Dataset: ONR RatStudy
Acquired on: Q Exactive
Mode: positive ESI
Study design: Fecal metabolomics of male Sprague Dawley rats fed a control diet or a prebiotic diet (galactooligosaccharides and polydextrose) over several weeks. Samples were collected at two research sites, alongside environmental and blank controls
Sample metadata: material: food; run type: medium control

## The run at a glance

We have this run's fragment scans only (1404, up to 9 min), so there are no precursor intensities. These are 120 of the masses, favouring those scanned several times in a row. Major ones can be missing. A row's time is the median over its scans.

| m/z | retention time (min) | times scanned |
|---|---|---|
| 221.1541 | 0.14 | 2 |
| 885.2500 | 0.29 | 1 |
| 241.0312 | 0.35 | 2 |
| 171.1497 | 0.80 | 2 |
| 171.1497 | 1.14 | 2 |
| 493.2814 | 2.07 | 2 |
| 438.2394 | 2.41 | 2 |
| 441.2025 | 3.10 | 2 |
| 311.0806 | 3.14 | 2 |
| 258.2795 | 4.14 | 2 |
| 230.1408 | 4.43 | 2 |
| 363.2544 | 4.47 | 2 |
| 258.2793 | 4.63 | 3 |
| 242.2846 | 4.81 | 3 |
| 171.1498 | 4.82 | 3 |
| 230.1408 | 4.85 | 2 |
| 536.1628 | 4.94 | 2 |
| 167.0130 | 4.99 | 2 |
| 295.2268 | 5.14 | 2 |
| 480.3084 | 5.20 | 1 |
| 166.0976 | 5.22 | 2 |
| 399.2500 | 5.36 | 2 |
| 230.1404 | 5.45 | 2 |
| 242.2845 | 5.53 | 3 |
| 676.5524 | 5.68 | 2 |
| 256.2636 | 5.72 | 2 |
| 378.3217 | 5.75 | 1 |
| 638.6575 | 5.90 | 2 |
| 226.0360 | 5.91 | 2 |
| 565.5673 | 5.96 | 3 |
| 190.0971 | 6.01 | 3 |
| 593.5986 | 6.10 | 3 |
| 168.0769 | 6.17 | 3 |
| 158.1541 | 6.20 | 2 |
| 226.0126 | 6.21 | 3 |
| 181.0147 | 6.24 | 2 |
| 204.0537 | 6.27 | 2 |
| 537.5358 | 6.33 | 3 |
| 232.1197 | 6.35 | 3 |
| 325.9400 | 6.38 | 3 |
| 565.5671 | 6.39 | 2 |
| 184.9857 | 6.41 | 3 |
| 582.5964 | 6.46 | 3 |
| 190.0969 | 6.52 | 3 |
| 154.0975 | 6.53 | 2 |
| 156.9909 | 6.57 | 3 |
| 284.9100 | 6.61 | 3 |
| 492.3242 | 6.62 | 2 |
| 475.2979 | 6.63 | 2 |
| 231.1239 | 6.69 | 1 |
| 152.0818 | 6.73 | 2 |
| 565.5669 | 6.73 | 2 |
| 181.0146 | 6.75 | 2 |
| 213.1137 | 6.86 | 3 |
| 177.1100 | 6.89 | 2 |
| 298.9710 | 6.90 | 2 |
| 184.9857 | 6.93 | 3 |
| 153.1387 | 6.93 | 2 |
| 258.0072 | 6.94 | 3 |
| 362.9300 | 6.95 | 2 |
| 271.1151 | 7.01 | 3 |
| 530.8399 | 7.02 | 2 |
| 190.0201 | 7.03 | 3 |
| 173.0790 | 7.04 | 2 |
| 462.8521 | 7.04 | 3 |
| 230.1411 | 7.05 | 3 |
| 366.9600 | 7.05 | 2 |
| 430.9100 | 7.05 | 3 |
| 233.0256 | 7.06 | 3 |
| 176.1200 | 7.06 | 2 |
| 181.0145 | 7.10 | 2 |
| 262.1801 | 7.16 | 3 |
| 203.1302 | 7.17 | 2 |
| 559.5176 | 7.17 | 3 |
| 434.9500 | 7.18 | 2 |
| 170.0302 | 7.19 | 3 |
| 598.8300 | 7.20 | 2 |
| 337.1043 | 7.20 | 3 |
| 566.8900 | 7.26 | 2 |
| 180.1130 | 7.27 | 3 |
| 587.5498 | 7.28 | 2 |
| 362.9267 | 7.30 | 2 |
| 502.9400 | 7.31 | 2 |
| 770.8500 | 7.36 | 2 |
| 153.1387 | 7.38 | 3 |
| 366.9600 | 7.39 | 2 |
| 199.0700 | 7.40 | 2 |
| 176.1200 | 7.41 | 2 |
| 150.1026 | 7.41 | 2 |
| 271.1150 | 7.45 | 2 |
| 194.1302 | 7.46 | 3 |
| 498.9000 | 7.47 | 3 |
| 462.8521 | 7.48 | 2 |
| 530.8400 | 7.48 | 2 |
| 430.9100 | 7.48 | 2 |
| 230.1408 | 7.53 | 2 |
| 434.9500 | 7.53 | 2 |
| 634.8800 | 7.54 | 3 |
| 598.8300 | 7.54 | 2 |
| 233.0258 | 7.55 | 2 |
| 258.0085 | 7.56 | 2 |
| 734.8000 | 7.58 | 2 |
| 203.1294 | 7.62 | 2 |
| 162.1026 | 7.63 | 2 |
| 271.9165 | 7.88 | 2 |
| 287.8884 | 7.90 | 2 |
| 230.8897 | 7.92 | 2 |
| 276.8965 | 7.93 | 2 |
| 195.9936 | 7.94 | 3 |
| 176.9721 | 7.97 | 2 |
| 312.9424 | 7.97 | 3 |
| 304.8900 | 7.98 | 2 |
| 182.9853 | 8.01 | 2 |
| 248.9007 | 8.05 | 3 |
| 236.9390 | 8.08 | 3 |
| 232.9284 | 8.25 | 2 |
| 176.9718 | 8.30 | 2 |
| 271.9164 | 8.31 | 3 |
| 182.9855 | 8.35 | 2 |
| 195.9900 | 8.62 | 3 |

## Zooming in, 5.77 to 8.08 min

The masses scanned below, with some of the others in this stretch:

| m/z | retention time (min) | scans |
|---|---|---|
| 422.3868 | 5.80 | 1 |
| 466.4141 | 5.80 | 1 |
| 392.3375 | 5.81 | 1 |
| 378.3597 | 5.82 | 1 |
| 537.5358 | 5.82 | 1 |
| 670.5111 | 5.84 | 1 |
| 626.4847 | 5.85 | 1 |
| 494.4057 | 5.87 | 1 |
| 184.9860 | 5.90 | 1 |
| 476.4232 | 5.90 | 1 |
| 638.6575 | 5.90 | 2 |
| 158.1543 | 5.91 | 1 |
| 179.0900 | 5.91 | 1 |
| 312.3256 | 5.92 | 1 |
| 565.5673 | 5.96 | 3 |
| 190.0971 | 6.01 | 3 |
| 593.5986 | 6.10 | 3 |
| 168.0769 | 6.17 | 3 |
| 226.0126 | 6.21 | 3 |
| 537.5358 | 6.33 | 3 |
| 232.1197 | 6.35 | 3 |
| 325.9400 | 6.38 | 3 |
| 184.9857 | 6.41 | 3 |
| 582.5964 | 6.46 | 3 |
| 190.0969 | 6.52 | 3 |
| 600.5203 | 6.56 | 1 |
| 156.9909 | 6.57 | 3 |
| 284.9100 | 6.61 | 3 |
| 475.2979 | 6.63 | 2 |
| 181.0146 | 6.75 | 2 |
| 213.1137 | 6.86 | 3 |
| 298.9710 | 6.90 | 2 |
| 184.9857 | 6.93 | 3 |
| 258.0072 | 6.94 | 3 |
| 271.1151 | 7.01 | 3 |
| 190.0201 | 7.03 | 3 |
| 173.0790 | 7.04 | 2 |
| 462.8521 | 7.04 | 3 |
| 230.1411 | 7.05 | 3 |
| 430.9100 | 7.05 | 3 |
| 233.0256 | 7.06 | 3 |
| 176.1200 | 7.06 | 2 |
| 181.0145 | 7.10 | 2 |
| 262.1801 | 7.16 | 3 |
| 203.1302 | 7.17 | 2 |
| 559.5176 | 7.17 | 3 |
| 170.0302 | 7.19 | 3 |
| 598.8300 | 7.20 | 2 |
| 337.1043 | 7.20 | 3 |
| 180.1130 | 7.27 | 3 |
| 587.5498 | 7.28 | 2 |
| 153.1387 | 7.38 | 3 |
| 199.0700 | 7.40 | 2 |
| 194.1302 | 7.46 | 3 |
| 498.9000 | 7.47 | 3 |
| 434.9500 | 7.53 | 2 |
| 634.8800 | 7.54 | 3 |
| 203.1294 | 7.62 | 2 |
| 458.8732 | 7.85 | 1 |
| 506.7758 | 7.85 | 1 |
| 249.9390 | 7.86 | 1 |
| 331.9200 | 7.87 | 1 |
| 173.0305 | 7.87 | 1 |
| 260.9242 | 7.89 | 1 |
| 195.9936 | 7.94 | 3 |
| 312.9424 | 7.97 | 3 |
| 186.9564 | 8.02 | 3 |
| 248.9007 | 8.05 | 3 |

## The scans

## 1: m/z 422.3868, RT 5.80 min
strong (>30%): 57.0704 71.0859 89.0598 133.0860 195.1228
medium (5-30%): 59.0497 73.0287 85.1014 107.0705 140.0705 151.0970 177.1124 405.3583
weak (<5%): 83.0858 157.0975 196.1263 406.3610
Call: Tentative composition C23H52NO5+. A better scan would help confirm this. Confidence 0.69.
Chance of each structure for C23H48O5 [M+NH4]+:
2-[2-[2-(2-pentadecoxyethoxy)ethoxy]ethoxy]ethanol, CCCCCCCCCCCCCCCOCCOCCOCCOCCO, p=0.30
other, p=0.70

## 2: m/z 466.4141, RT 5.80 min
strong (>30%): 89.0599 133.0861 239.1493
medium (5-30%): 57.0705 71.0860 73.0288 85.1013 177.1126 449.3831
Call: Peaks explained: 239.1493 C10H23O6+, 71.0860 C5H11+, 57.0705 C4H9+. [M+NH4]+ of C25H52O6; a weak lead is CCCCCCCCCCCCCCCOCCOCCOCCOCCOCCO or something close to it. Confidence 0.58. Class: Organooxygen compounds.

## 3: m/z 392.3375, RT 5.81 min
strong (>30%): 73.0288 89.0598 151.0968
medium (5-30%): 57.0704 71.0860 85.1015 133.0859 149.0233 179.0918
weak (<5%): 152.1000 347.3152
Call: Peaks explained: 179.0918 C7H15O5+, 151.0968 C6H15O4+, 85.1015 C6H13+, 73.0288 C3H5O2+, 71.0860 C5H11+, 57.0704 C4H9+. C21H46NO5+; most likely C21H42O5 as [M+NH4]+. No structure assigned. Confidence 0.73.
Chance of each structure for C21H42O5 [M+NH4]+:
CCCCCCCCCCCCCCOCCOCCOCCOC=O (in silico), p=0.17
other, p=0.83

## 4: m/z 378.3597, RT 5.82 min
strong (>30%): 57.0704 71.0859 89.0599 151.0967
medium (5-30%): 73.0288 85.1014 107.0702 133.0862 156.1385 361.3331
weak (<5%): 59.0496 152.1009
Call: [M+NH4]+ of C21H44O4; probably 2-[2-(2-pentadecoxyethoxy)ethoxy]ethanol, CCCCCCCCCCCCCCCOCCOCCOCCO or a near isomer. Confidence 0.70. Class: Organooxygen compounds.

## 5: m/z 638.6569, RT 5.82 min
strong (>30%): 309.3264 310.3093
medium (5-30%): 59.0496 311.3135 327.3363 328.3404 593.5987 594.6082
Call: Formula candidates: C40H84N3O2+ 0.11. Losses from the precursor: C2H7N to 593.5987. By mass alone: 59.0496 C3H7O+.

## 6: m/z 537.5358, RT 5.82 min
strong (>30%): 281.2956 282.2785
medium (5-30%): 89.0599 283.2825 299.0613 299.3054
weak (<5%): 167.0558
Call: Fragments: 299.3054 C18H39N2O+, 282.2785 C18H36NO+, 281.2956 C18H37N2+. [M+H]+ of C34H68N2O2; probably N-[2-(hexadecanoylamino)ethyl]hexadecanamide, CCCCCCCCCCCCCCCC(=O)NCCNC(=O)CCCCCCCCCCCCCCC or a near isomer. Confidence 0.72. Class: Fatty Acyls.

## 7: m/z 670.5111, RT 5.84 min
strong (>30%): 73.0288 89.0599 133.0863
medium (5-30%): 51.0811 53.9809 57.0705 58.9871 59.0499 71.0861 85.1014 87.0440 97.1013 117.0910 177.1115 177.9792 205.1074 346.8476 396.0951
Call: Fragment formulas: 133.0863 C6H13O3+, 89.0599 C4H9O2+, 73.0288 C3H5O2+, 71.0861 C5H11+. C34H72NO11+; most likely C34H68O11 as [M+NH4]+. No structure assigned. Confidence 0.75.

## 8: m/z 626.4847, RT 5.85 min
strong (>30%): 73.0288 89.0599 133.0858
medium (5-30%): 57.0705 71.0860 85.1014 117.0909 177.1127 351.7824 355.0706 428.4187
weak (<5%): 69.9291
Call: Peaks explained: 133.0858 C6H13O3+, 89.0599 C4H9O2+, 85.1014 C6H13+, 73.0288 C3H5O2+, 71.0860 C5H11+, 57.0705 C4H9+. Tentative composition C32H68NO10+. Confidence 0.61.
Chance of each structure for C32H64O10 [M+NH4]+:
CCCCCCCCCCCCCCCC(=O)OCCOCCOCCOCCOCCOCCOCCOCCO, p=0.08
CCCCCCCCCCCCCOCCOCCOCCOCCOCCOCCOCCOCCC(=O)OCC, p=0.05
other, p=0.87

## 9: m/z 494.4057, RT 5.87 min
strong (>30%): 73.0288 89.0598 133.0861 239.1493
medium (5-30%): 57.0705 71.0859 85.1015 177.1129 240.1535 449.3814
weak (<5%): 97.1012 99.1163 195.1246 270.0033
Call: Peaks explained: 239.1493 C10H23O6+, 73.0288 C3H5O2+, 71.0859 C5H11+. C26H56NO7+; most likely C26H52O7 as [M+NH4]+. No structure assigned. Confidence 0.91. Class: Carboxylic acids and derivatives.
Chance of each structure for C26H52O7 [M+NH4]+:
CCCCCCCCCCCCCCCOCCOCCOCCOCCOCCOC=O (in silico), p=0.09
CCCCCCCCCCCCCCCC(=O)OCCOCCOCCOCCOCCO, p=0.05
other, p=0.86

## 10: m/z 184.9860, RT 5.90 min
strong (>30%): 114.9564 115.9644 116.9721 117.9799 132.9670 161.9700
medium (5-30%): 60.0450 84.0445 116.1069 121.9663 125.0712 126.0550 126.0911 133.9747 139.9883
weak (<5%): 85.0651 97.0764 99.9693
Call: Reads as inorganic or metal-containing ion. Confidence 0.80.

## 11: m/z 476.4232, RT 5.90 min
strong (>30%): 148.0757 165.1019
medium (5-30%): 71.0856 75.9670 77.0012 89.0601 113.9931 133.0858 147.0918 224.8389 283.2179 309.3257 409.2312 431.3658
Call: Assigned ions: 165.1019 C9H13N2O+, 148.0757 C9H10NO+. C29H54N3O2+; most likely C29H50N2O2 as [M+NH4]+. No structure assigned. Confidence 0.78.
Chance of each structure for C29H50N2O2 [M+NH4]+:
CCCCCCCCCCCCCCCCCCCC(=O)NCCNC(=O)c1ccccc1 (in silico), p=0.22
other, p=0.78

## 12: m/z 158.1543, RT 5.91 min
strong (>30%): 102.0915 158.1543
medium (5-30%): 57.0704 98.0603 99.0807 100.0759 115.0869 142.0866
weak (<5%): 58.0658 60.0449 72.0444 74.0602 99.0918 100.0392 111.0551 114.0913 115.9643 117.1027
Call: Fragment formulas: 102.0915 C5H12NO+, 100.0759 C5H10NO+, 99.0807 C6H11O+. C9H20NO+; most likely C9H19NO as [M+H]+. No structure assigned. Confidence 0.89.
Chance of each structure for C9H19NO [M+H]+:
N,N-dibutylformamide, CCCCN(C=O)CCCC, p=0.08
N-heptylacetamide, CCCCCCCNC(C)=O, p=0.05
3-methyl-N-propylpentanamide, CCCNC(=O)CC(C)CC, p=0.05
other, p=0.82

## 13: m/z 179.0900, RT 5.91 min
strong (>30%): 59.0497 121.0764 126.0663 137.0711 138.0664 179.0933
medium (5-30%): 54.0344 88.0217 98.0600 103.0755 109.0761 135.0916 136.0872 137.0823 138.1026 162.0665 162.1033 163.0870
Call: By mass alone: 109.0761 C6H9N2+, 59.0497 C3H7O+, 54.0344 C3H4N+.

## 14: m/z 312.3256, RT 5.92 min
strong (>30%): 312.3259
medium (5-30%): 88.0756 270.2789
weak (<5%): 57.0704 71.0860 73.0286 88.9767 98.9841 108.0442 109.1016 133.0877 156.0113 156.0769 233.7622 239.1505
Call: Tentative composition C20H42NO+. A better scan would help confirm this. Confidence 0.88.
Chance of each structure for C20H41NO [M+H]+:
4-hexadecylmorpholine, CCCCCCCCCCCCCCCCN1CCOCC1, p=0.10
Icosanamide, CCCCCCCCCCCCCCCCCCCC(N)=O, p=0.03
other, p=0.87

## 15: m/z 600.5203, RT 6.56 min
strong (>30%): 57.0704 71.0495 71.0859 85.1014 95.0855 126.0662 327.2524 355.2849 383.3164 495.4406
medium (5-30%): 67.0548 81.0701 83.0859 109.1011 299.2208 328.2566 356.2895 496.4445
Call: Assigned product ions: 495.4406 C31H59O4+, 383.3164 C23H43O4+, 355.2849 C21H39O4+, 327.2524 C19H35O4+. Tentative composition C35H70NO6+.

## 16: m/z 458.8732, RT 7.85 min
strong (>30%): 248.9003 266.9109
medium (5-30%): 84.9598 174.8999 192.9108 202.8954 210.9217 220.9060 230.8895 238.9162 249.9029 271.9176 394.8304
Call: Reads as inorganic or metal-containing ion. Confidence 0.80.

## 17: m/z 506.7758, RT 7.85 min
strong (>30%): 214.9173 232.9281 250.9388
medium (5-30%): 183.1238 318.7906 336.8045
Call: Reads as inorganic or metal-containing ion. Confidence 0.80.

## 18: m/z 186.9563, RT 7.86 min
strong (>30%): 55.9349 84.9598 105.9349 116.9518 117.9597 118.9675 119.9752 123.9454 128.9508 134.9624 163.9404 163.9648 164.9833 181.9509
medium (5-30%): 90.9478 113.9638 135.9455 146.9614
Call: Reads as inorganic or metal-containing ion. Confidence 0.80.

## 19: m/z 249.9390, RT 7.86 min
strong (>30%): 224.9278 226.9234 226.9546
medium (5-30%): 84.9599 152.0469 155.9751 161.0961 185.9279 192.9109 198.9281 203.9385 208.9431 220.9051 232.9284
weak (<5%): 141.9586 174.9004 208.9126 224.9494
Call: Reads as inorganic or metal-containing ion. Confidence 0.80.

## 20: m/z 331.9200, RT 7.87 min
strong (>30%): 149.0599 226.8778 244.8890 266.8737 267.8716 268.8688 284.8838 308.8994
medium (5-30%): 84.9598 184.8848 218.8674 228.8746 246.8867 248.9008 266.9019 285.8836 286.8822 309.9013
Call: Reads as inorganic or metal-containing ion. Confidence 0.80.

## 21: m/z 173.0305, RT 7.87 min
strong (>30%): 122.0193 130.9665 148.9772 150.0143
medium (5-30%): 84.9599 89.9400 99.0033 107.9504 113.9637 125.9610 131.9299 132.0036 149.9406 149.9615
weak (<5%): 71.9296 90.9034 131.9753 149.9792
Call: Reads as inorganic or metal-containing ion. Confidence 0.80.

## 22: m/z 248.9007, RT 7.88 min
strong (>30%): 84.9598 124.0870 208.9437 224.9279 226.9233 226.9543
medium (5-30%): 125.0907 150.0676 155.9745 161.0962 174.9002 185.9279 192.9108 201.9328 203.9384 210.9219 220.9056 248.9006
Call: Reads as inorganic or metal-containing ion. Confidence 0.80.

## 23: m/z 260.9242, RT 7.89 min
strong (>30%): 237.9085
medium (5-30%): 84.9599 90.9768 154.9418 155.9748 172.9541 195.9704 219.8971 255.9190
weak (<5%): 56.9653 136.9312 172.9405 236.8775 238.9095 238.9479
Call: Reads as inorganic or metal-containing ion. Confidence 0.80.

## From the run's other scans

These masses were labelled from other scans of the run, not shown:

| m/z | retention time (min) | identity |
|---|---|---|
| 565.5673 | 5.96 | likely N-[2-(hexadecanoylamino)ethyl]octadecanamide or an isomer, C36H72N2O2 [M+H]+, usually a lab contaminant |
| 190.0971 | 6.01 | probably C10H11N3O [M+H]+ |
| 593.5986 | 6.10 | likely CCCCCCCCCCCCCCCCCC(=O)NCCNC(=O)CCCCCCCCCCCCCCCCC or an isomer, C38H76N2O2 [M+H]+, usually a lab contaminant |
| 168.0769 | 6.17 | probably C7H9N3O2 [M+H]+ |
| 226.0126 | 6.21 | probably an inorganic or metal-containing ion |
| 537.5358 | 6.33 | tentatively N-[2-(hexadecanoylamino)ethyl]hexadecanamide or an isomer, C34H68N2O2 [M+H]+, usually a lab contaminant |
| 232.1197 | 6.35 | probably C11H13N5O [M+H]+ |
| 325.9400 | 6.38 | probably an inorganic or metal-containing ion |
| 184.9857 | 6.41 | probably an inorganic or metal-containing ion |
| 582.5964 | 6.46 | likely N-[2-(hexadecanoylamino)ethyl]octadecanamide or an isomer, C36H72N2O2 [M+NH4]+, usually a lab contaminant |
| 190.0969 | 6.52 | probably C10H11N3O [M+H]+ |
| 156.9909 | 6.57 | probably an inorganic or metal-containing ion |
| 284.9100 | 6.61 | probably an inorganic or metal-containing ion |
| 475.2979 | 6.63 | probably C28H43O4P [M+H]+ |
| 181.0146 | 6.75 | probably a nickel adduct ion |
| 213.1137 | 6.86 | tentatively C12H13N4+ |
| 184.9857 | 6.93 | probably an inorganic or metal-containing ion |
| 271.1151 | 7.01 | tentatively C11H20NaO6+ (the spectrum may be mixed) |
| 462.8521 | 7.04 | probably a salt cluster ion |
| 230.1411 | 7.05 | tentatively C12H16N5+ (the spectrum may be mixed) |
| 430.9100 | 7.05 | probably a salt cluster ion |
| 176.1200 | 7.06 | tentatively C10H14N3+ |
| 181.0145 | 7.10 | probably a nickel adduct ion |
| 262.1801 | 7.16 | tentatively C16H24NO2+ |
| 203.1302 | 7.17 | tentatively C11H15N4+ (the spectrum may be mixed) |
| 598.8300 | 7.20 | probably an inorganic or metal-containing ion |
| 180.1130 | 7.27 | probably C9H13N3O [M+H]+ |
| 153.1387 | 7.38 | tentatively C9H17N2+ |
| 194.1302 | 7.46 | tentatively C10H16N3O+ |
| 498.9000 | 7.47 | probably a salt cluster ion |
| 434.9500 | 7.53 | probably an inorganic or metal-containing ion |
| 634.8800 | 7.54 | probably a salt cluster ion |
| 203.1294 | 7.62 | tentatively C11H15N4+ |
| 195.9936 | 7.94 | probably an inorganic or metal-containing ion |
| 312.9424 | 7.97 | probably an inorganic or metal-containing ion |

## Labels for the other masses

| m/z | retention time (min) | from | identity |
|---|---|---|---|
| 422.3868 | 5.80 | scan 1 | tentatively C23H52NO5+ |
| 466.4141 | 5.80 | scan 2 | tentatively CCCCCCCCCCCCCCCOCCOCCOCCOCCOCCO or an isomer, C25H52O6 [M+NH4]+, usually a lab contaminant |
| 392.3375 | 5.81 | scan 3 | probably C21H42O5 [M+NH4]+ |
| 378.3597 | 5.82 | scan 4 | likely 2-[2-(2-pentadecoxyethoxy)ethoxy]ethanol or an isomer, C21H44O4 [M+NH4]+, usually a lab contaminant |
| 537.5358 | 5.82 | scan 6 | likely N-[2-(hexadecanoylamino)ethyl]hexadecanamide or an isomer, C34H68N2O2 [M+H]+, usually a lab contaminant |
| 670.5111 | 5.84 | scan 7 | probably C34H68O11 [M+NH4]+ |
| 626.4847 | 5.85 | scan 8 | tentatively C32H68NO10+ |
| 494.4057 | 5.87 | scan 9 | probably C26H52O7 [M+NH4]+ |
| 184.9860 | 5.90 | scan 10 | probably an inorganic or metal-containing ion |
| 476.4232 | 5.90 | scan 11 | probably C29H50N2O2 [M+NH4]+ |
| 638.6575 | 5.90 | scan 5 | no label |
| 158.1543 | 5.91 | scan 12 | probably C9H19NO [M+H]+ |
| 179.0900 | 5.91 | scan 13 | no label |
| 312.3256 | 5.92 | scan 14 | tentatively C20H42NO+ |
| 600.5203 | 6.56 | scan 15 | tentatively C35H70NO6+ |
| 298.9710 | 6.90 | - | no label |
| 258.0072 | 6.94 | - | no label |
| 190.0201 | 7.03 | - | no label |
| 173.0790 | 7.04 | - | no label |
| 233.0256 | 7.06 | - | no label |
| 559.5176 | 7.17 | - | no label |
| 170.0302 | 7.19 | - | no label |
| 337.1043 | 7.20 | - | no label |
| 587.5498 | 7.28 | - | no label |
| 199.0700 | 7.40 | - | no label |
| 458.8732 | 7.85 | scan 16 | probably an inorganic or metal-containing ion |
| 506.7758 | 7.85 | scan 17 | probably an inorganic or metal-containing ion |
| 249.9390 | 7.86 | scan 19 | probably an inorganic or metal-containing ion |
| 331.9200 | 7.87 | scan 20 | probably an inorganic or metal-containing ion |
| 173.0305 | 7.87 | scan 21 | probably an inorganic or metal-containing ion |
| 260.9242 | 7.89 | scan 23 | probably an inorganic or metal-containing ion |
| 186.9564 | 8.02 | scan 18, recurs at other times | probably an inorganic or metal-containing ion (perhaps background, or a peak's tail) |
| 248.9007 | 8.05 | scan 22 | probably an inorganic or metal-containing ion |